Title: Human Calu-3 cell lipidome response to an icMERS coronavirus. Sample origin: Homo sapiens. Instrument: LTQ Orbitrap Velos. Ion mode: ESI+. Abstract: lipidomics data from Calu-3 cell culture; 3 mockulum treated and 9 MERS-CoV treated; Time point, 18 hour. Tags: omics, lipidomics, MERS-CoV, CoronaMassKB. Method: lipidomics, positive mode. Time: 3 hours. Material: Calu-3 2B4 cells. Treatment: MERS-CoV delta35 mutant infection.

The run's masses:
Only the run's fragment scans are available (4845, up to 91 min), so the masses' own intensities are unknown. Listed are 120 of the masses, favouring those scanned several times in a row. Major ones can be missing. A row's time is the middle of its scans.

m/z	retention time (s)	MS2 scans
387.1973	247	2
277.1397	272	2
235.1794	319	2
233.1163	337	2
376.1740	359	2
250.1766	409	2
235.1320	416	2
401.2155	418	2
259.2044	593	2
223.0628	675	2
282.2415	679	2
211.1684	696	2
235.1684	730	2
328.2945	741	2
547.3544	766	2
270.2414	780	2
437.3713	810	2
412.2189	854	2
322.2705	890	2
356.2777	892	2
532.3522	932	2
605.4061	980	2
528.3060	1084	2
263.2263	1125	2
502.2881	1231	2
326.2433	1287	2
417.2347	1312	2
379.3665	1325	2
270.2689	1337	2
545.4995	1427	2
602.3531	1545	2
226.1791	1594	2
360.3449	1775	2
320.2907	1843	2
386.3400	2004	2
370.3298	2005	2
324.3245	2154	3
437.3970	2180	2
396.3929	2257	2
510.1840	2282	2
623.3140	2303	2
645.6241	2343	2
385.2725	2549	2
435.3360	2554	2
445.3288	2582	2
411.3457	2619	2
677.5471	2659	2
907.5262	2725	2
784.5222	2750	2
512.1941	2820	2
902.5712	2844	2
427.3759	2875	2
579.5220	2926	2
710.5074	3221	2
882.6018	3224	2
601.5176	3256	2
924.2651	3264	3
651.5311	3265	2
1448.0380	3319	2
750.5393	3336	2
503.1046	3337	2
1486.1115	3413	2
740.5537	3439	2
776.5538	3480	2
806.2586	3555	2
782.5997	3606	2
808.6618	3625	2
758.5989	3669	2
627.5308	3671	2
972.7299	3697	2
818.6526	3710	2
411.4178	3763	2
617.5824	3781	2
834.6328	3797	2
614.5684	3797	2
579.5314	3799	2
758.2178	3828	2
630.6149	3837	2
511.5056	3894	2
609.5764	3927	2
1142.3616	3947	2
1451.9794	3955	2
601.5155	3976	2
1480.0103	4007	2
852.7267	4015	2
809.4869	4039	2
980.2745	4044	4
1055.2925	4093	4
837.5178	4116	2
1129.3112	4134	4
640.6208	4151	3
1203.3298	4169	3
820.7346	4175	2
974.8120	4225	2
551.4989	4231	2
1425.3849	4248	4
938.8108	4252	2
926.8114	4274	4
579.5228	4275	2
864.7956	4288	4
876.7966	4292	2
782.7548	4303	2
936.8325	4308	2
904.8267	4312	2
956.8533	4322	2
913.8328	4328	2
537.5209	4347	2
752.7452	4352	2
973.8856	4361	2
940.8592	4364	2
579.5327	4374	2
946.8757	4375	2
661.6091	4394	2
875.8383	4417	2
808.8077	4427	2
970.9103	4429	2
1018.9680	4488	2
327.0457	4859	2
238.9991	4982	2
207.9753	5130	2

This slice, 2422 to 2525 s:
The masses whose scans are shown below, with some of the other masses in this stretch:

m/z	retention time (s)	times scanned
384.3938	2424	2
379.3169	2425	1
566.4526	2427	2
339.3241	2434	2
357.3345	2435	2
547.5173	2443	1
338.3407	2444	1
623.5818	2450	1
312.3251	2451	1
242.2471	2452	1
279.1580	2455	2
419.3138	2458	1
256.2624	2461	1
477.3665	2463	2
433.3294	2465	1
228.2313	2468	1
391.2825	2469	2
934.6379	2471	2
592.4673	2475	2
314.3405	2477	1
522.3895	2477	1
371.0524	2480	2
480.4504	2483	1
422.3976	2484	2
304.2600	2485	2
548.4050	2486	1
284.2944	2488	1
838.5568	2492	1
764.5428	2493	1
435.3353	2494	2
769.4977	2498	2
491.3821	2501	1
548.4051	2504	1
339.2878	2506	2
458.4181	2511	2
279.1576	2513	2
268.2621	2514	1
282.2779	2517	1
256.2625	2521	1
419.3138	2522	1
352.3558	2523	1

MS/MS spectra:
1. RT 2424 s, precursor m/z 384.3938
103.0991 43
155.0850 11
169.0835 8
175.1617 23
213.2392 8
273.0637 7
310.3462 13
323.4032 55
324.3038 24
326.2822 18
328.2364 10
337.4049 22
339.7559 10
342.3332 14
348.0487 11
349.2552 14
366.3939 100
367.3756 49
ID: Fragments with one fitting formula: 155.0850 C12H11+.

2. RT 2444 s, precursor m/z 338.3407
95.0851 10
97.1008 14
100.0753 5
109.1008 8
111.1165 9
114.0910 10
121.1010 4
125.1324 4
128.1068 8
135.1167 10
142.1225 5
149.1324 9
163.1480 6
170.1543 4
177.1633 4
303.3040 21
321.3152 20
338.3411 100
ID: Likely formula C22H43NO ([M+H]+, ion C22H44NO+).
Annotated peaks: 338.3411 precursor; 321.3152 C22H41O+; 303.3040 C22H39+; 177.1633 C13H21+; 170.1543 C10H20NO+; 163.1480 C12H19+; 149.1324 C11H17+; 142.1225 C8H16NO+; 135.1167 C10H15+; 128.1068 C7H14NO+; 125.1324 C9H17+; 121.1010 C9H13+; 114.0910 C6H12NO+; 111.1165 C8H15+; 109.1008 C8H13+; 100.0753 C5H10NO+; 97.1008 C7H13+; 95.0851 C7H11+

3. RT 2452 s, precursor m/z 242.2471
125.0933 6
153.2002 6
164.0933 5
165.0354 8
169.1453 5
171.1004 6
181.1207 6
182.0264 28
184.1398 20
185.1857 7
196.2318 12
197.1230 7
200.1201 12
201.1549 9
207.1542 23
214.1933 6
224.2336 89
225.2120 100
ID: Best ion formula, uncertain: C15H32NO+. This scan alone may not settle the call. Some main peaks are unassigned, so the spectrum may be mixed.

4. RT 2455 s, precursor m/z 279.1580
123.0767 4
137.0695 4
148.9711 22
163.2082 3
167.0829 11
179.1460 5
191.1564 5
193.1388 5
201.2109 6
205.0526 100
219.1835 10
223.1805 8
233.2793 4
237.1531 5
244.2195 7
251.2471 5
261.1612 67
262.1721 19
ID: Best ion formula, uncertain: C16H23O4+. This scan alone may not settle the call. Some main peaks are unassigned, so the spectrum may be mixed.

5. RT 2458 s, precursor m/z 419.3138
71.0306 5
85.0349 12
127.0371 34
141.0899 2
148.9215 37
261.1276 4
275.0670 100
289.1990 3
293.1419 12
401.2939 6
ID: Composition C26H43O4+; not identified further. This scan alone may not settle the call. Some main peaks are unassigned, so the spectrum may be mixed.

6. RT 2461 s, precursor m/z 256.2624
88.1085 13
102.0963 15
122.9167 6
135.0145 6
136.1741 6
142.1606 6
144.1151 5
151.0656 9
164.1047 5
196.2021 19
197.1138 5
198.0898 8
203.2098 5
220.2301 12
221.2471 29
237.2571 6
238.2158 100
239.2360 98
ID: Best ion formula, uncertain: C16H34NO+. Some main peaks are unassigned, so the spectrum may be mixed.

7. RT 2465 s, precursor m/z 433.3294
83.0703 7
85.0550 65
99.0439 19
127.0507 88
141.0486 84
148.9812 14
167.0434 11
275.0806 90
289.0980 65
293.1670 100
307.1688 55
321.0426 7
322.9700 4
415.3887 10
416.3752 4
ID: Best ion formula, uncertain: C27H45O4+. This scan alone may not settle the call. Some main peaks are unassigned, so the spectrum may be mixed.

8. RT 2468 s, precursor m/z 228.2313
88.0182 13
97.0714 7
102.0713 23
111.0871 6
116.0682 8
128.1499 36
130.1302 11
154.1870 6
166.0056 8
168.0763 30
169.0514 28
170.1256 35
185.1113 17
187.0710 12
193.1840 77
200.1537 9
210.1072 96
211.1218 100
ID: Best ion formula, uncertain: C14H30NO+. This scan alone may not settle the call. Some main peaks are unassigned, so the spectrum may be mixed.

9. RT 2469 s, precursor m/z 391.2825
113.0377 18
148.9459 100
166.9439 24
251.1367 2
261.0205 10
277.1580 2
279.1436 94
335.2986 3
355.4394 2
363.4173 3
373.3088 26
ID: Best ion formula, uncertain: C24H39O4+. Some main peaks are unassigned, so the spectrum may be mixed.

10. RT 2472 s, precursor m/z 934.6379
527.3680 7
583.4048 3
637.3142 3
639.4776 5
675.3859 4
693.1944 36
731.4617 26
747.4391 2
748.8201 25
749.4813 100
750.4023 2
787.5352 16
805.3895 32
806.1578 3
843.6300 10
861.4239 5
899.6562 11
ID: Best ion formula, uncertain: C56H88NO10+. This scan alone may not settle the call.

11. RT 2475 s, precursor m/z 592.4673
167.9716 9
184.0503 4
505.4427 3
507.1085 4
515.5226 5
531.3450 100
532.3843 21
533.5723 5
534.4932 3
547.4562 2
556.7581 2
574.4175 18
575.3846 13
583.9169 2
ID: Composition C32H67NO6P+; not identified further. This scan alone may not settle the call. Some main peaks are unassigned, so the spectrum may be mixed.

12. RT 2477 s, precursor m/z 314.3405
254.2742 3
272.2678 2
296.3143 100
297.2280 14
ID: Best ion formula, uncertain: C20H44NO+. This scan alone may not settle the call. Some main peaks are unassigned, so the spectrum may be mixed.

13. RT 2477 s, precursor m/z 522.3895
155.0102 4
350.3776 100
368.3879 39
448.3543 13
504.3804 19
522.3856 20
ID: A weak lead: LPE O-22:1, C27H56NO6P, [M+H]+.
Annotated peaks: 522.3856 precursor; 504.3804 C27H55NO5P+; 448.3543 C24H51NO4P+; 368.3879 C24H50NO+; 350.3776 C24H48N+; 155.0102 C3H8O5P+

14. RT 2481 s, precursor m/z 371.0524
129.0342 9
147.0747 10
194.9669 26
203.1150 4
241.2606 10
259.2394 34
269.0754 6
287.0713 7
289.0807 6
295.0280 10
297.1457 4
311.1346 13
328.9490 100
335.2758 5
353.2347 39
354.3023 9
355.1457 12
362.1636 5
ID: Reads as metal adduct ion. This scan alone may not settle the call.

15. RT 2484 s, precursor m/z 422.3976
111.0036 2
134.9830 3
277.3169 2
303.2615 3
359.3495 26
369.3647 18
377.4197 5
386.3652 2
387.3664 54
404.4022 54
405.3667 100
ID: Best ion formula, uncertain: C27H52NO2+. This scan alone may not settle the call.

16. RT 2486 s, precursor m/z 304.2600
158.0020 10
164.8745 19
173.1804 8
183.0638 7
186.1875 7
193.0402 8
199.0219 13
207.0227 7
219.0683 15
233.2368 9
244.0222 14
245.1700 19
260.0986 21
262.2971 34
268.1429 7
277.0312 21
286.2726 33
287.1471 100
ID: Composition C18H35NNaO+; not identified further. Another ion of the same compound would help confirm this. Some main peaks are unassigned, so the spectrum may be mixed.

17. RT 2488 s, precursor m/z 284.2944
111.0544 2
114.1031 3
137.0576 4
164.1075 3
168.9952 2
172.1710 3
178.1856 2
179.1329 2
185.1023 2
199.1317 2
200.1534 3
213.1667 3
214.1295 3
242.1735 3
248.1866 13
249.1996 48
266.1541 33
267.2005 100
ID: Best ion formula, uncertain: C18H38NO+. This scan alone may not settle the call. Some main peaks are unassigned, so the spectrum may be mixed.

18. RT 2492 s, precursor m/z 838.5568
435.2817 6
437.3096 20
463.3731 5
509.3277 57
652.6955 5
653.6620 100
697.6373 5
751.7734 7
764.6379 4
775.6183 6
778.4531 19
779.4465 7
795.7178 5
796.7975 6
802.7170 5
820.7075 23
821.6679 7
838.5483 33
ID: Best ion formula, uncertain: C46H81NO10P+. This scan alone may not settle the call. Some main peaks are unassigned, so the spectrum may be mixed.

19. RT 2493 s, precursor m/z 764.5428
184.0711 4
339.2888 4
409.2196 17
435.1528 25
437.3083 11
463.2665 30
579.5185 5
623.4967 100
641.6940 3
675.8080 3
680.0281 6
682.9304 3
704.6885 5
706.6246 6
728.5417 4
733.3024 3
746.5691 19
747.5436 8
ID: Best ion formula, uncertain: C40H79NO10P+. This scan alone may not settle the call.

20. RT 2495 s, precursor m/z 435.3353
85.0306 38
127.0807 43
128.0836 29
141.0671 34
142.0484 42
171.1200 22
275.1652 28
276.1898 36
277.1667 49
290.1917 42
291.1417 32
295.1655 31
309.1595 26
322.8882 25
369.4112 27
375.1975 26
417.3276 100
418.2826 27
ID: Best ion formula, uncertain: C29H43N2O+. Some main peaks are unassigned, so the spectrum may be mixed.

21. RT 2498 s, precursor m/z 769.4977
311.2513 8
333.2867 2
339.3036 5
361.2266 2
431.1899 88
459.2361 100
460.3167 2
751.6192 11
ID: Best ion formula, uncertain: C40H75NaO10P+.
Annotated peaks: 459.2361 C19H40O10P+; 339.3036 C25H39+

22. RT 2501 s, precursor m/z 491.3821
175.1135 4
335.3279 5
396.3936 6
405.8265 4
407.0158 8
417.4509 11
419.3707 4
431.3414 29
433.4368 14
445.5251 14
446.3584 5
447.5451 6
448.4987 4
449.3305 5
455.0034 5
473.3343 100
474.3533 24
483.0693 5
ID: Best ion formula, uncertain: C29H51N2O4+. This scan alone may not settle the call.

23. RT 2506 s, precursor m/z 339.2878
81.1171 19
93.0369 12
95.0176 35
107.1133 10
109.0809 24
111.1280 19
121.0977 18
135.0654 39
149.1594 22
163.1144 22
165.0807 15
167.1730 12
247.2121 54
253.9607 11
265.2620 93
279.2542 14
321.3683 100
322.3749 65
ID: Composition C21H39O3+; not identified further. This scan alone may not settle the call. Some main peaks are unassigned, so the spectrum may be mixed.

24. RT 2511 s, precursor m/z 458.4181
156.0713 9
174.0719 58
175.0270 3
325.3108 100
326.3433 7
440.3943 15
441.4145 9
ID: Best ion formula, uncertain: C27H56NO4+.
Annotated peaks: 325.3108 C21H41O2+

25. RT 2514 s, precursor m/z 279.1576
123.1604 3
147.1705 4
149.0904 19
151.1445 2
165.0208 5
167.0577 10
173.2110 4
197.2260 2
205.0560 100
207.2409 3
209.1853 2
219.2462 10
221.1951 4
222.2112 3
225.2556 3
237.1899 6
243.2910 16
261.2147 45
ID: Composition C16H23O4+; not identified further. This scan alone may not settle the call. Some main peaks are unassigned, so the spectrum may be mixed.

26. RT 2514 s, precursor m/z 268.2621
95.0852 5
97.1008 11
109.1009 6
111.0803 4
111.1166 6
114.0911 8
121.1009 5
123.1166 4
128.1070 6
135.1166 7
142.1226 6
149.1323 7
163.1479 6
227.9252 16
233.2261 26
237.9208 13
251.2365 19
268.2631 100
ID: Probably FA 17:1 amide, C17H33NO, as [M+H]+.
Annotated peaks: 268.2631 precursor; 251.2365 C17H31O+; 233.2261 C17H29+; 142.1226 C8H16NO+; 135.1166 C10H15+; 128.1070 C7H14NO+; 123.1166 C9H15+; 121.1009 C9H13+; 114.0911 C6H12NO+; 111.1166 C8H15+; 111.0803 C7H11O+; 109.1009 C8H13+; 97.1008 C7H13+; 95.0852 C7H11+

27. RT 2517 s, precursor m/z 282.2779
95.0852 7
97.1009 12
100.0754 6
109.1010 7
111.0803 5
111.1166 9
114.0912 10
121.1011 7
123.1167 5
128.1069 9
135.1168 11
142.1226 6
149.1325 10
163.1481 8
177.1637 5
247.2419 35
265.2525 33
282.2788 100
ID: A weak lead: FA 18:1 amide, C18H35NO, [M+H]+.
Annotated peaks: 282.2788 precursor; 265.2525 C18H33O+; 247.2419 C18H31+; 149.1325 C11H17+; 142.1226 C8H16NO+; 135.1168 C10H15+; 128.1069 C7H14NO+; 123.1167 C9H15+; 121.1011 C9H13+; 114.0912 C6H12NO+; 111.1166 C8H15+; 111.0803 C7H11O+; 109.1010 C8H13+; 100.0754 C5H10NO+; 97.1009 C7H13+; 95.0852 C7H11+

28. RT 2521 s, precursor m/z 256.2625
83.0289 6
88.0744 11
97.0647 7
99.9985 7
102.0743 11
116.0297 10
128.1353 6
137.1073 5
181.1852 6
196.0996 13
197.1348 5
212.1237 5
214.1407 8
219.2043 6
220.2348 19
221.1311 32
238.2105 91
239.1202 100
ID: Best ion formula, uncertain: C16H34NO+. This scan alone may not settle the call. Some main peaks are unassigned, so the spectrum may be mixed.

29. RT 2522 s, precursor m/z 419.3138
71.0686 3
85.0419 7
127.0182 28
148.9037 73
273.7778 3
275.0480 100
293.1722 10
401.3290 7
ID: Composition C26H43O4+; not identified further. This scan alone may not settle the call. Some main peaks are unassigned, so the spectrum may be mixed.

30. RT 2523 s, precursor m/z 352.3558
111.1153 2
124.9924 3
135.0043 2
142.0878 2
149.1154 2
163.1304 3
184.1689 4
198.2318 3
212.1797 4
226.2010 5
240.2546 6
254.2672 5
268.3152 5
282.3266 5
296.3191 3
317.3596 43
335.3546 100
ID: Best ion formula, uncertain: C23H46NO+.

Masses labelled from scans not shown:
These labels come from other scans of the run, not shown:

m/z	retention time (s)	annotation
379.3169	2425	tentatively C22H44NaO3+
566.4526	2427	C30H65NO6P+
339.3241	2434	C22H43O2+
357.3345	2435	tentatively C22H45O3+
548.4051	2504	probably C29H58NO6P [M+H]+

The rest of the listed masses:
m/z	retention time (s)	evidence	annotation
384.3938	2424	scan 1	unknown
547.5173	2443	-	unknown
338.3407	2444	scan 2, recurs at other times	probably C22H43NO [M+H]+ (perhaps background, or a peak's tail)
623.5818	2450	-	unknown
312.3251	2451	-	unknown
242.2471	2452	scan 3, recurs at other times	tentatively C15H32NO+ (the spectrum may be mixed) (perhaps background, or a peak's tail)
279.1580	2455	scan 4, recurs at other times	tentatively C16H23O4+ (the spectrum may be mixed) (perhaps background, or a peak's tail)
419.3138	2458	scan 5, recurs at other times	probably C26H43O4+ (the spectrum may be mixed) (perhaps background, or a peak's tail)
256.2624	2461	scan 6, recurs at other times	tentatively C16H34NO+ (the spectrum may be mixed) (perhaps background, or a peak's tail)
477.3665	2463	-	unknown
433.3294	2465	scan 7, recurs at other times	tentatively C27H45O4+ (the spectrum may be mixed) (perhaps background, or a peak's tail)
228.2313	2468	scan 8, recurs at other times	tentatively C14H30NO+ (the spectrum may be mixed) (perhaps background, or a peak's tail)
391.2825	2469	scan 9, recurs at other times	tentatively C24H39O4+ (the spectrum may be mixed) (perhaps background, or a peak's tail)
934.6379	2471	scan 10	tentatively C56H88NO10+
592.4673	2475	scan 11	probably C32H67NO6P+ (the spectrum may be mixed)
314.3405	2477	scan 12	tentatively C20H44NO+ (the spectrum may be mixed)
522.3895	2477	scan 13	tentatively LPE O-22:1, C27H56NO6P [M+H]+
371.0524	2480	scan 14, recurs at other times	probably a metal adduct ion (perhaps background, or a peak's tail)
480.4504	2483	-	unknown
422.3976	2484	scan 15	tentatively C27H52NO2+
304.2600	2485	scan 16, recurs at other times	probably C18H35NNaO+ (the spectrum may be mixed) (perhaps background, or a peak's tail)
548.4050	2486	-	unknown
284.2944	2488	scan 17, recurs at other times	tentatively C18H38NO+ (the spectrum may be mixed) (perhaps background, or a peak's tail)
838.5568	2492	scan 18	tentatively C46H81NO10P+ (the spectrum may be mixed)
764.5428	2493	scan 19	tentatively C40H79NO10P+
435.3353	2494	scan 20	tentatively C29H43N2O+ (the spectrum may be mixed)
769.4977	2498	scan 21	tentatively C40H75NaO10P+
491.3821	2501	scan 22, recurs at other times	tentatively C29H51N2O4+ (perhaps background, or a peak's tail)
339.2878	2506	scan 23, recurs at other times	probably C21H39O3+ (the spectrum may be mixed) (perhaps background, or a peak's tail)
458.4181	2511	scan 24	tentatively C27H56NO4+
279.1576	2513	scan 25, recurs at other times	probably C16H23O4+ (the spectrum may be mixed) (perhaps background, or a peak's tail)
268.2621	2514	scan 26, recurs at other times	likely FA 17:1 amide, C17H33NO [M+H]+, usually a lab contaminant (perhaps background, or a peak's tail)
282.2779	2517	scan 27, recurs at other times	tentatively FA 18:1 amide, C18H35NO [M+H]+, usually a lab contaminant (perhaps background, or a peak's tail)
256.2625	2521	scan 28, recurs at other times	tentatively C16H34NO+ (the spectrum may be mixed) (perhaps background, or a peak's tail)
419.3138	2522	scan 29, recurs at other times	probably C26H43O4+ (the spectrum may be mixed) (perhaps background, or a peak's tail)
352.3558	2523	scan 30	tentatively C23H46NO+